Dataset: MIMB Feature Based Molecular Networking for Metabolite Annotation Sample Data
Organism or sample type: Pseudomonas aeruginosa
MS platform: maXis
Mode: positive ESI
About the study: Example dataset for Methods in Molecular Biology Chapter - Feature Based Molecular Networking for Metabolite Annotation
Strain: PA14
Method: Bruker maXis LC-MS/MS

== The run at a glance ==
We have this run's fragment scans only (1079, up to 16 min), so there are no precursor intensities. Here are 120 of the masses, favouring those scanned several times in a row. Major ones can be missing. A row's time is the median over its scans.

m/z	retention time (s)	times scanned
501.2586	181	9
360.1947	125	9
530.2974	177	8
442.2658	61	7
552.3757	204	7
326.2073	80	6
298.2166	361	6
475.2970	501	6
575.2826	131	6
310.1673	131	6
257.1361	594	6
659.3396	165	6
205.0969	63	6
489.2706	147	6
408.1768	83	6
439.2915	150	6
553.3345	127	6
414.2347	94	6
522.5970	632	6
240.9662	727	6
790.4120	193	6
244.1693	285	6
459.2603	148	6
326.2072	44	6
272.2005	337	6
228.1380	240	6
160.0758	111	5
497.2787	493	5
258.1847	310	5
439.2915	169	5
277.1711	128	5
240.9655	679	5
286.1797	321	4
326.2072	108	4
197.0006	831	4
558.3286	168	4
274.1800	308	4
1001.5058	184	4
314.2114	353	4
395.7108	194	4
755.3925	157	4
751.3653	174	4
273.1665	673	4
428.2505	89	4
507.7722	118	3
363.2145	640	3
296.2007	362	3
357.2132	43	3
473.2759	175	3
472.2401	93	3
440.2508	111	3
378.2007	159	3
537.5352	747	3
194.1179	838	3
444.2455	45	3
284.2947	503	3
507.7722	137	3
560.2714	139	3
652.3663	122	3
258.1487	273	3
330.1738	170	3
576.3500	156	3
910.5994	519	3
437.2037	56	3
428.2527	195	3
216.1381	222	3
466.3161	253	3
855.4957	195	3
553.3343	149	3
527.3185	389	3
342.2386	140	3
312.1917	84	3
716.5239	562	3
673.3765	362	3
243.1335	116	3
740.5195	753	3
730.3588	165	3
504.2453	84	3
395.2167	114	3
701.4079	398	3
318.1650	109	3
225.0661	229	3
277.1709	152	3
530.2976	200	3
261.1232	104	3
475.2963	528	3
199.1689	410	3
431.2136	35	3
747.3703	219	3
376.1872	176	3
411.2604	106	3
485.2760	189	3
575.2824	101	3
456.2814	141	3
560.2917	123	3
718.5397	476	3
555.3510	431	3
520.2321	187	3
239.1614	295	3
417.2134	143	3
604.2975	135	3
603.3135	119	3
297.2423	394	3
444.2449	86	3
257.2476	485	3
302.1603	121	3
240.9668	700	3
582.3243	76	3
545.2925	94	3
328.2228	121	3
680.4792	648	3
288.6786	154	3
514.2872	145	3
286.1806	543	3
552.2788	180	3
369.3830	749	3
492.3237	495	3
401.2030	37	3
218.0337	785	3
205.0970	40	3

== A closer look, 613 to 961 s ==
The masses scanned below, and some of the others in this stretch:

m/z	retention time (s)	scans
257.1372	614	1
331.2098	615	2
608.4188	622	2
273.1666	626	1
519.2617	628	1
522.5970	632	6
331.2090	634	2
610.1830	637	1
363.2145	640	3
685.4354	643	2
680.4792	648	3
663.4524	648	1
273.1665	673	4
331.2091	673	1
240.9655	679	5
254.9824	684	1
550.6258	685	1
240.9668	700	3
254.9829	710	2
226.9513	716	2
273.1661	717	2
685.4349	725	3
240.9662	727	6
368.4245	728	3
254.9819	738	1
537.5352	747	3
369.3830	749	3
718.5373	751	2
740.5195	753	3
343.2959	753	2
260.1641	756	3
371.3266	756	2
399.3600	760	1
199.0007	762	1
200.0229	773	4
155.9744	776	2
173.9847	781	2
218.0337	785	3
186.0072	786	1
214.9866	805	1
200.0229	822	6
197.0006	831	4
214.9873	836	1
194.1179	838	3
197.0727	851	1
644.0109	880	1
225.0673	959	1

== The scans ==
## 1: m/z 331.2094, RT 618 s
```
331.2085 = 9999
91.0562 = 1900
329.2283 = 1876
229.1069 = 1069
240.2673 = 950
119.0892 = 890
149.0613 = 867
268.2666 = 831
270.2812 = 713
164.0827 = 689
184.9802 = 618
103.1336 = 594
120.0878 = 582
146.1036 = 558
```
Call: No annotation.

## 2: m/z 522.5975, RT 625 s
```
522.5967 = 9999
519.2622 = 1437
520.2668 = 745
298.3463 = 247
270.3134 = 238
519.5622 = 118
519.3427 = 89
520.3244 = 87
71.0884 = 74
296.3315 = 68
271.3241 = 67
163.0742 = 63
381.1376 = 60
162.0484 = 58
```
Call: Best ion formula, uncertain: C36H76N+. The call may need more than this one scan.

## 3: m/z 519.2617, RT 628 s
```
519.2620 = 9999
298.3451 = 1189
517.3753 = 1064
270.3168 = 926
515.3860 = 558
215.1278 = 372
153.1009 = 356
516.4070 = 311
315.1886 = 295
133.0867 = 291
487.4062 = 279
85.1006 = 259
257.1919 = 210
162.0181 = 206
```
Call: By mass alone: 133.0867 C6H13O3+, 85.1006 C6H13+.

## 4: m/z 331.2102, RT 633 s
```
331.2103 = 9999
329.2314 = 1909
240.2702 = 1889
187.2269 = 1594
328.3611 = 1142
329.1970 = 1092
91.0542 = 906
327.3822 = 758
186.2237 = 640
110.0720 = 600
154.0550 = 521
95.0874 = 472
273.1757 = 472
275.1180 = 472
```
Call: By mass alone: 91.0542 C7H7+.

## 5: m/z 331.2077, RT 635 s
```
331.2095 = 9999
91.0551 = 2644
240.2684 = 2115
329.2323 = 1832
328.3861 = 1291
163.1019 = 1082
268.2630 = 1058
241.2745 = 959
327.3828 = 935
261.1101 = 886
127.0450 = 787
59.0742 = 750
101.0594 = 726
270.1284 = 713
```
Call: By mass alone: 91.0551 C7H7+.

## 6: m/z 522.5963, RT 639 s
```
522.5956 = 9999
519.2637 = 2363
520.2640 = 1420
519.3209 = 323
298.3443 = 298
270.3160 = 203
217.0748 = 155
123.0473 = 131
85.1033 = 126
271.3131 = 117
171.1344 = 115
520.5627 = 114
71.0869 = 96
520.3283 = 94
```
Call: Best ion formula, uncertain: C36H76N+.

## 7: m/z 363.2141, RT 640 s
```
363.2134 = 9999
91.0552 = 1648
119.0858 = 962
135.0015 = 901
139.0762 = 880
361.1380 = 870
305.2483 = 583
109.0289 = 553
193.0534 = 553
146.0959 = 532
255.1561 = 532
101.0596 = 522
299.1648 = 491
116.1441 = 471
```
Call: By mass alone: 119.0858 C9H11+, 116.1441 C7H18N+, 91.0552 C7H7+.

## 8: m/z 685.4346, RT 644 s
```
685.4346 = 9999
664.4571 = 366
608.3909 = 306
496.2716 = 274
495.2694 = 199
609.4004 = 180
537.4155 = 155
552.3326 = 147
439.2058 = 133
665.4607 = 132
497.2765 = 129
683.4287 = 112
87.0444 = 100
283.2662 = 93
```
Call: Best ion formula, uncertain: C42H63NaO4P+. This ion alone may not settle the call.

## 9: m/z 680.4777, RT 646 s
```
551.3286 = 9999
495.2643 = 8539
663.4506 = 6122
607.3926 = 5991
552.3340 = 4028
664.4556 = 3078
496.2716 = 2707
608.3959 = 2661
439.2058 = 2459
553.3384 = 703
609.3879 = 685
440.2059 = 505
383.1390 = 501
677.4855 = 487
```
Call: [M+NH4]+ of C42H63O4P, probably Tris(2,4-di-tert-butylphenyl)phosphate, CC(C)(C)c1ccc(OP(=O)(Oc2ccc(C(C)(C)C)cc2C(C)(C)C)Oc2ccc(C(C)(C)C)cc2C(C)(C)C)c(C(C)(C)C)c1.
Peak assignments:
m/z 663.4506 C42H64O4P+ (loss of NH3)
m/z 607.3926 C38H56O4P+ (loss of C4H11N)
m/z 551.3286 C34H48O4P+
m/z 496.2716 C30H41O4P+•
m/z 495.2643 C30H40O4P+
m/z 439.2058 C26H32O4P+
m/z 383.1390 C22H24O4P+
Structure candidates for C42H63O4P [M+NH4]+, most likely first:
Tris(2,4-di-tert-butylphenyl)phosphate, CC(C)(C)c1ccc(OP(=O)(Oc2ccc(C(C)(C)C)cc2C(C)(C)C)Oc2ccc(C(C)(C)C)cc2C(C)(C)C)c(C(C)(C)C)c1: 74%
not listed: 26%

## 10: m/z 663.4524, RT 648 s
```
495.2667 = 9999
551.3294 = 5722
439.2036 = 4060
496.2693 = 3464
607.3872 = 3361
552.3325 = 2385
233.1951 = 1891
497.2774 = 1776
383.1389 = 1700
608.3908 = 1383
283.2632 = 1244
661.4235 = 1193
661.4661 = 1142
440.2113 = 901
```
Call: Elutes with scan 9, and the two masses fit one molecule, C42H63O4P, as [M+NH4]+ there and [M+H]+ here. [M+H]+ of C42H63O4P, probably Tris(2,4-di-tert-butylphenyl)phosphate, CC(C)(C)c1ccc(OP(=O)(Oc2ccc(C(C)(C)C)cc2C(C)(C)C)Oc2ccc(C(C)(C)C)cc2C(C)(C)C)c(C(C)(C)C)c1. Likely class: Organic phosphoric acids and derivatives.
Peak assignments:
m/z 551.3294 C34H48O4P+
m/z 495.2667 C30H40O4P+
m/z 439.2036 C26H32O4P+
m/z 383.1389 C22H24O4P+
Structure candidates for C42H63O4P [M+H]+, most likely first:
Tris(2,4-di-tert-butylphenyl)phosphate, CC(C)(C)c1ccc(OP(=O)(Oc2ccc(C(C)(C)C)cc2C(C)(C)C)Oc2ccc(C(C)(C)C)cc2C(C)(C)C)c(C(C)(C)C)c1: 80%
not listed: 20%

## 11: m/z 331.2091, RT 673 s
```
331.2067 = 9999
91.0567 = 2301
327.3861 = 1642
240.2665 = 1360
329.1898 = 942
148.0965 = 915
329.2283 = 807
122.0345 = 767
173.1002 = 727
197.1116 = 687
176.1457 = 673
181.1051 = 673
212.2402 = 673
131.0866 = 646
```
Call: By mass alone: 131.0866 C10H11+.

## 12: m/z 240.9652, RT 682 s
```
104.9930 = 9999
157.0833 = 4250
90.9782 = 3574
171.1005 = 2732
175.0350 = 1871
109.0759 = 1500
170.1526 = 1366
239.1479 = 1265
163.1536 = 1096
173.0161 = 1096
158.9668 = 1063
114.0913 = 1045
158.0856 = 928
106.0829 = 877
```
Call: No confident match or formula.

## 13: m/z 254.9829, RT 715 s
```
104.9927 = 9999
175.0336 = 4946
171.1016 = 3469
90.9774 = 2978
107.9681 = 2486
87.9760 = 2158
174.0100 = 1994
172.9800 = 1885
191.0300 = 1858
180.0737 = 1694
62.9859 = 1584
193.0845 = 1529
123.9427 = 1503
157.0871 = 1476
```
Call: No annotation.

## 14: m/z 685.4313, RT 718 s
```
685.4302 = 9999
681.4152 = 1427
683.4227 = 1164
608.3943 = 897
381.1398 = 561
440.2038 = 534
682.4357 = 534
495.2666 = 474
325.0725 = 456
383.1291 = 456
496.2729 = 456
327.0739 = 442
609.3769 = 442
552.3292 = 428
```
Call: No annotation.

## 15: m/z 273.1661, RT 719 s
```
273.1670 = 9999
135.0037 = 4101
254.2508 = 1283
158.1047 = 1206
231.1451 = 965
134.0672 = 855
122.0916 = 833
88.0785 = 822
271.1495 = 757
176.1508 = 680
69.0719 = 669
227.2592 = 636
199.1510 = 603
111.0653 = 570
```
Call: No confident match or formula.

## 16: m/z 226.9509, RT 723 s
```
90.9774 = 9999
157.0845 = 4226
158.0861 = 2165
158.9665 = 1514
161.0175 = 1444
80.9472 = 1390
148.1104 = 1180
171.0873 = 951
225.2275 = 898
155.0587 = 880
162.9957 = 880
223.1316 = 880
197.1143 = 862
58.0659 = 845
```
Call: Not annotated.

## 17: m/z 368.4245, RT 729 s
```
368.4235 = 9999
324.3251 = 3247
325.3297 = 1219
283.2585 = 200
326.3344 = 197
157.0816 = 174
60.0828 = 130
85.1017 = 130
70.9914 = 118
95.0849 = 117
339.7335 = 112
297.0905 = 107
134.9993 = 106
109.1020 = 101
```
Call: Best ion formula, uncertain: C25H54N+. The call may need more than this one scan.

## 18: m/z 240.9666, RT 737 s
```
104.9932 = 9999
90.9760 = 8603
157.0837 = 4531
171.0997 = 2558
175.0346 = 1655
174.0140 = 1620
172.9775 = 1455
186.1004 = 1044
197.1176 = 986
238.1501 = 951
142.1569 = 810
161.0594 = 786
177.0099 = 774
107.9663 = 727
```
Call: No confident match or formula.

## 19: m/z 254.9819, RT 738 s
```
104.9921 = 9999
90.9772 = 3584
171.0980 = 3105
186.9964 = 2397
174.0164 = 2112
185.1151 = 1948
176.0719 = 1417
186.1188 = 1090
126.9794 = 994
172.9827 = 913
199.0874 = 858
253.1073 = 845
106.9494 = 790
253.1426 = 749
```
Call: Not annotated.

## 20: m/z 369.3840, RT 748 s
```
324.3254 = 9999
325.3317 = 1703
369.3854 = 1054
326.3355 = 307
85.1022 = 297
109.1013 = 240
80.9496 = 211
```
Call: Likely Stearamidopropyl dimethylamine, CCCCCCCCCCCCCCCCCC(=O)NCCCN(C)C or a close isomer (C23H48N2O, [M+H]+). Likely class: Fatty Acyls. A better scan would help confirm this.
Peak assignments:
m/z 369.3854 C23H49N2O+ precursor
m/z 324.3254 C21H42NO+ (loss of C2H7N)

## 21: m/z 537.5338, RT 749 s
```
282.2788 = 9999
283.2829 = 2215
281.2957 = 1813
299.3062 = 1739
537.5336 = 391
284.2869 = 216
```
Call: [M+H]+ of C34H68N2O2; a weak lead is N-[2-(hexadecanoylamino)ethyl]hexadecanamide, CCCCCCCCCCCCCCCC(=O)NCCNC(=O)CCCCCCCCCCCCCCC or something close to it. Likely class: Fatty Acyls.
Peak assignments:
m/z 537.5336 C34H69N2O2+ precursor
m/z 299.3062 C18H39N2O+
m/z 282.2788 C18H36NO+
m/z 281.2957 C18H37N2+

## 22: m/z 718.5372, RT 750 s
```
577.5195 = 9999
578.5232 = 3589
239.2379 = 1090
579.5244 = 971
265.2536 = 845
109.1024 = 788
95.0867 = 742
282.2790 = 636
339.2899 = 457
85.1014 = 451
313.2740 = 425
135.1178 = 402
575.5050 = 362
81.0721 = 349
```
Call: [M+H]+ of PE 34:1, C39H76NO8P (rule-based lipid annotation).
Peak assignments:
m/z 577.5195 C37H69O4+
m/z 339.2899 C21H39O3+
m/z 313.2740 C19H37O3+
m/z 282.2790 C18H36NO+
m/z 265.2536 C18H33O+
m/z 239.2379 C16H31O+
m/z 135.1178 C10H15+
m/z 109.1024 C8H13+
m/z 95.0867 C7H11+
m/z 85.1014 C6H13+

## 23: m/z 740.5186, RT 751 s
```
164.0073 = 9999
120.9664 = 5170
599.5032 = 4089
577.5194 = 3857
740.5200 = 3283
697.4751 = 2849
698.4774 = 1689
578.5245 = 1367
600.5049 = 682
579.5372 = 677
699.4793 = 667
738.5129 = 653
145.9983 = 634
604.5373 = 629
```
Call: Appears at about the same time as scan 22, and together they fit one molecule, C39H76NO8P, as [M+H]+ there and [M+Na]+ here. The ion is then C39H76NNaO8P+.
Peak assignments:
m/z 698.4774 C36H70NNaO8P+ (loss of C3H6)
m/z 697.4751 C37H71NaO8P+ (loss of C2H5N)
m/z 599.5032 C37H68NaO4+
m/z 145.9983 C2H6NNaO3P+

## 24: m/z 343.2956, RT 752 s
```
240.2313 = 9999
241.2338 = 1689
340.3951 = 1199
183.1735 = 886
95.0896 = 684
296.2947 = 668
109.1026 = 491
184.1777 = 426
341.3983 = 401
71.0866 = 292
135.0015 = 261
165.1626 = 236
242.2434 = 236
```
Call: Composition C19H39N2O3+; not identified further.
Peak assignments:
m/z 240.2313 C15H30NO+
m/z 183.1735 C12H23O+
m/z 109.1026 C8H13+

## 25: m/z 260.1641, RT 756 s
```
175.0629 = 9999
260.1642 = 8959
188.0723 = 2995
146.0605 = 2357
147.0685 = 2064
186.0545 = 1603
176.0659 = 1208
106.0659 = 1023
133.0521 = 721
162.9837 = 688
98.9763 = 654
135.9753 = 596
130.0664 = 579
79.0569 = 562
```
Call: [M+H]+ of C16H21NO2; a weak lead is 2-heptyl-3-hydroxy-4(1H)-Quinolone, CCCCCCCc1nc2ccccc2c(O)c1O or something close to it. Likely class: Quinolines and derivatives.
Peak assignments:
m/z 260.1642 C16H22NO2+ precursor
m/z 188.0723 C11H10NO2+ (loss of C5H12)
m/z 175.0629 C10H9NO2+•
m/z 147.0685 C9H9NO+•
m/z 146.0605 C9H8NO+
m/z 130.0664 C9H8N+
m/z 106.0659 C7H8N+
Structure candidates for C16H21NO2 [M+H]+, most likely first:
2-heptyl-3-hydroxy-4(1H)-Quinolone, CCCCCCCc1nc2ccccc2c(O)c1O: 43%
not listed: 57%

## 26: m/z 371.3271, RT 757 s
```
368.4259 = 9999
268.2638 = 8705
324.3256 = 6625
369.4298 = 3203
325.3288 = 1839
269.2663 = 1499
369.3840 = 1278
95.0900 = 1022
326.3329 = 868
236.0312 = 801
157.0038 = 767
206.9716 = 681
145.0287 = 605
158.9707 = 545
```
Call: Best ion formula, uncertain: C21H43N2O3+. Some main peaks are unassigned, so the spectrum may be mixed.

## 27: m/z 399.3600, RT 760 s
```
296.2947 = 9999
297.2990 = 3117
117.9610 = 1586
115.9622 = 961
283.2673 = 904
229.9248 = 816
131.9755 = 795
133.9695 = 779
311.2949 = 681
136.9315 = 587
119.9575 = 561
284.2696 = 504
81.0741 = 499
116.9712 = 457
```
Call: Ion C23H47N2O3+, likely [M+H]+ of C23H46N2O3; structure open. Likely class: Carboxylic acids and derivatives.
Peak assignments:
m/z 311.2949 C20H39O2+ (loss of C3H8N2O)
m/z 296.2947 C19H38NO+
Structure candidates for C23H46N2O3 [M+H]+, most likely first:
pendecamaine, CCCCCCCCCCCCCCCC(=O)NCCC[N+](C)(C)CC(=O)[O-]: 47%
not listed: 53%

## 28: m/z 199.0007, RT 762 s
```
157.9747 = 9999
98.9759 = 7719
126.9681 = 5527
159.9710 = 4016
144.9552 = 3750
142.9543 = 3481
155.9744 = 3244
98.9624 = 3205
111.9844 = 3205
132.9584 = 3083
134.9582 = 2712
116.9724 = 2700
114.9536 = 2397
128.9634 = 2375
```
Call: Likely inorganic or metal-containing ion. A better scan would help confirm this.

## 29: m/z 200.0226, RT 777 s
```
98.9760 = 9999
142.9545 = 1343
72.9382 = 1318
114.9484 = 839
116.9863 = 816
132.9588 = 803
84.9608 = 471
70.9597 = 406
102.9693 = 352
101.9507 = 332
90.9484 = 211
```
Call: Likely inorganic or metal-containing ion.

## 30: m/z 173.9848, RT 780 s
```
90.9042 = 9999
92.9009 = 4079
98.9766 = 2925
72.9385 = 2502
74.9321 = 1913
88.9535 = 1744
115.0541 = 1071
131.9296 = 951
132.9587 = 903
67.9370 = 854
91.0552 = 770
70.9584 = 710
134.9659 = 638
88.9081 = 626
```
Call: Likely inorganic or metal-containing ion. A better scan would help confirm this.

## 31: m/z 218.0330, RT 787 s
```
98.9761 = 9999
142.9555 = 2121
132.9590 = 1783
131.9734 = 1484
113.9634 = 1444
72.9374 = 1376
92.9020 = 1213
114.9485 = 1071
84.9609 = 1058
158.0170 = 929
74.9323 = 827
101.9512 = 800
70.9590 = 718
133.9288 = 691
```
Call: Likely inorganic or metal-containing ion. A better scan would help confirm this.

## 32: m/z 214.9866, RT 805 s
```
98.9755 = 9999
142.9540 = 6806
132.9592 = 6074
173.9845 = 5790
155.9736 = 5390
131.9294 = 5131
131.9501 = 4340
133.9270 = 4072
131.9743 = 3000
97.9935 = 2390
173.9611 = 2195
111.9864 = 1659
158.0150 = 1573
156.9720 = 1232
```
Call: Likely inorganic or metal-containing ion.

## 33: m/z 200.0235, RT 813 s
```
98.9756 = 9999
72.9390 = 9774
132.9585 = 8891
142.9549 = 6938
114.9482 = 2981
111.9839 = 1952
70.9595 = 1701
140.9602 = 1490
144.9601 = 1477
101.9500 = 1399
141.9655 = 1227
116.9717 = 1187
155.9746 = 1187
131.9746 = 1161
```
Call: Likely inorganic or metal-containing ion.

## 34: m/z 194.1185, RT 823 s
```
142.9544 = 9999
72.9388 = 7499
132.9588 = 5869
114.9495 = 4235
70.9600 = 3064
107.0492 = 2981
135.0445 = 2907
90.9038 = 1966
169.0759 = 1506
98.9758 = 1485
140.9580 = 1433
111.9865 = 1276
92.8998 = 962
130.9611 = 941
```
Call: Likely inorganic or metal-containing ion.

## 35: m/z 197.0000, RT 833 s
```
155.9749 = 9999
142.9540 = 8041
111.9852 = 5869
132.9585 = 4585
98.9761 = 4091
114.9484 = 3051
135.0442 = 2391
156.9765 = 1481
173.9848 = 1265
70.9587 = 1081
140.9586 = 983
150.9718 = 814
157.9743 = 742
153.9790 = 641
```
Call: Likely inorganic or metal-containing ion.

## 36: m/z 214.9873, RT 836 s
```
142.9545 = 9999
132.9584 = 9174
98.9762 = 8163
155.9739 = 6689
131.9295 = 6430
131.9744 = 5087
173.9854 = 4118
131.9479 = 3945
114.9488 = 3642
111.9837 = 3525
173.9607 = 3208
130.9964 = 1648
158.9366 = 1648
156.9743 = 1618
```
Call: Likely inorganic or metal-containing ion.

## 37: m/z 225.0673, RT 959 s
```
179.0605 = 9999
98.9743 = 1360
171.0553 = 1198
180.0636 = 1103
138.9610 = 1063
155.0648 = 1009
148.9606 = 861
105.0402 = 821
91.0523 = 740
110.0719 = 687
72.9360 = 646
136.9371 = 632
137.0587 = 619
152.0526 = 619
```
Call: [M+H]+ of C13H8N2O2; a weak lead is phenazine-1-carboxylic acid, O=C(O)c1cccc2nc3ccccc3nc12 or something close to it. A better scan would help confirm this.
Peak assignments:
m/z 179.0605 C12H7N2+ (loss of CH2O2)
m/z 171.0553 C10H7N2O+ (loss of C3H2O)
Structure candidates for C13H8N2O2 [M+H]+, most likely first:
phenazine-1-carboxylic acid, O=C(O)c1cccc2nc3ccccc3nc12: 28%
not listed: 72%

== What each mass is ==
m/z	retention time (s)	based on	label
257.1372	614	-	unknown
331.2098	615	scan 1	unknown
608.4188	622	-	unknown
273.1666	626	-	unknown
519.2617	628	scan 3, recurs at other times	unknown (perhaps background, or a peak's tail)
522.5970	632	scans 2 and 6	tentatively C36H76N+
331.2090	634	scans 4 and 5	unknown
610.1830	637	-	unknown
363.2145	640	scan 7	unknown
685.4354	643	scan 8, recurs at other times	tentatively C42H63NaO4P+ (perhaps background, or a peak's tail)
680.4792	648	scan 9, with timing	probably [M+NH4]+ of the molecule that gives 663.4524 (likely Tris(2,4-di-tert-butylphenyl)phosphate), usually a lab contaminant
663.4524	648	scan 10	likely Tris(2,4-di-tert-butylphenyl)phosphate, C42H63O4P [M+H]+, usually a lab contaminant
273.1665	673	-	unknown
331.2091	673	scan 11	unknown
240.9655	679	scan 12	unknown
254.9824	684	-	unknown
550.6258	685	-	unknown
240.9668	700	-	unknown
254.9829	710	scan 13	unknown
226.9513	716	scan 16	unknown
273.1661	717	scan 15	unknown
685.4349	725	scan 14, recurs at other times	unknown (perhaps background, or a peak's tail)
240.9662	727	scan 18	unknown
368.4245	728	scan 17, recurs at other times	tentatively C25H54N+ (perhaps background, or a peak's tail)
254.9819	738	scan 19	unknown
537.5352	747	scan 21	tentatively N-[2-(hexadecanoylamino)ethyl]hexadecanamide or an isomer, C34H68N2O2 [M+H]+, usually a lab contaminant
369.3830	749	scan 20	likely Stearamidopropyl dimethylamine or an isomer, C23H48N2O [M+H]+, usually a lab contaminant
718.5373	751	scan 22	PE 34:1, C39H76NO8P [M+H]+
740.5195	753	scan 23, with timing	probably [M+Na]+ of the molecule that gives 718.5373 (PE 34:1)
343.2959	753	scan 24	C19H39N2O3+
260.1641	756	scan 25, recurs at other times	tentatively 2-heptyl-3-hydroxy-4(1H)-Quinolone or an isomer, C16H21NO2 [M+H]+ (perhaps background, or a peak's tail)
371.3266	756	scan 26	tentatively C21H43N2O3+ (the spectrum may be mixed)
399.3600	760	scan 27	probably C23H46N2O3 [M+H]+
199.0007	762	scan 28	probably an inorganic or metal-containing ion
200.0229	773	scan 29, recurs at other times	probably an inorganic or metal-containing ion (perhaps background, or a peak's tail)
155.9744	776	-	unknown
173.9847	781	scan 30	probably an inorganic or metal-containing ion
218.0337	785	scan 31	probably an inorganic or metal-containing ion
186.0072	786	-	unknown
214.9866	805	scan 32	probably an inorganic or metal-containing ion
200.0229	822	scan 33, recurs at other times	probably an inorganic or metal-containing ion (perhaps background, or a peak's tail)
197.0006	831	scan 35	probably an inorganic or metal-containing ion
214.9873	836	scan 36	probably an inorganic or metal-containing ion
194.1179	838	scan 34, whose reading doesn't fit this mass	unknown
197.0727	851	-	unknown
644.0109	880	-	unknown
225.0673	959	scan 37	tentatively phenazine-1-carboxylic acid or an isomer, C13H8N2O2 [M+H]+

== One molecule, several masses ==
- At 648 s, 2 masses probably come from one molecule, likely Tris(2,4-di-tert-butylphenyl)phosphate (C42H63O4P), usually a lab contaminant: 663.4524 [M+H]+ and 680.4792 [M+NH4]+.
- At 751 s, 2 masses probably come from one molecule, PE 34:1 (C39H76NO8P): 718.5373 [M+H]+ and 740.5195 [M+Na]+.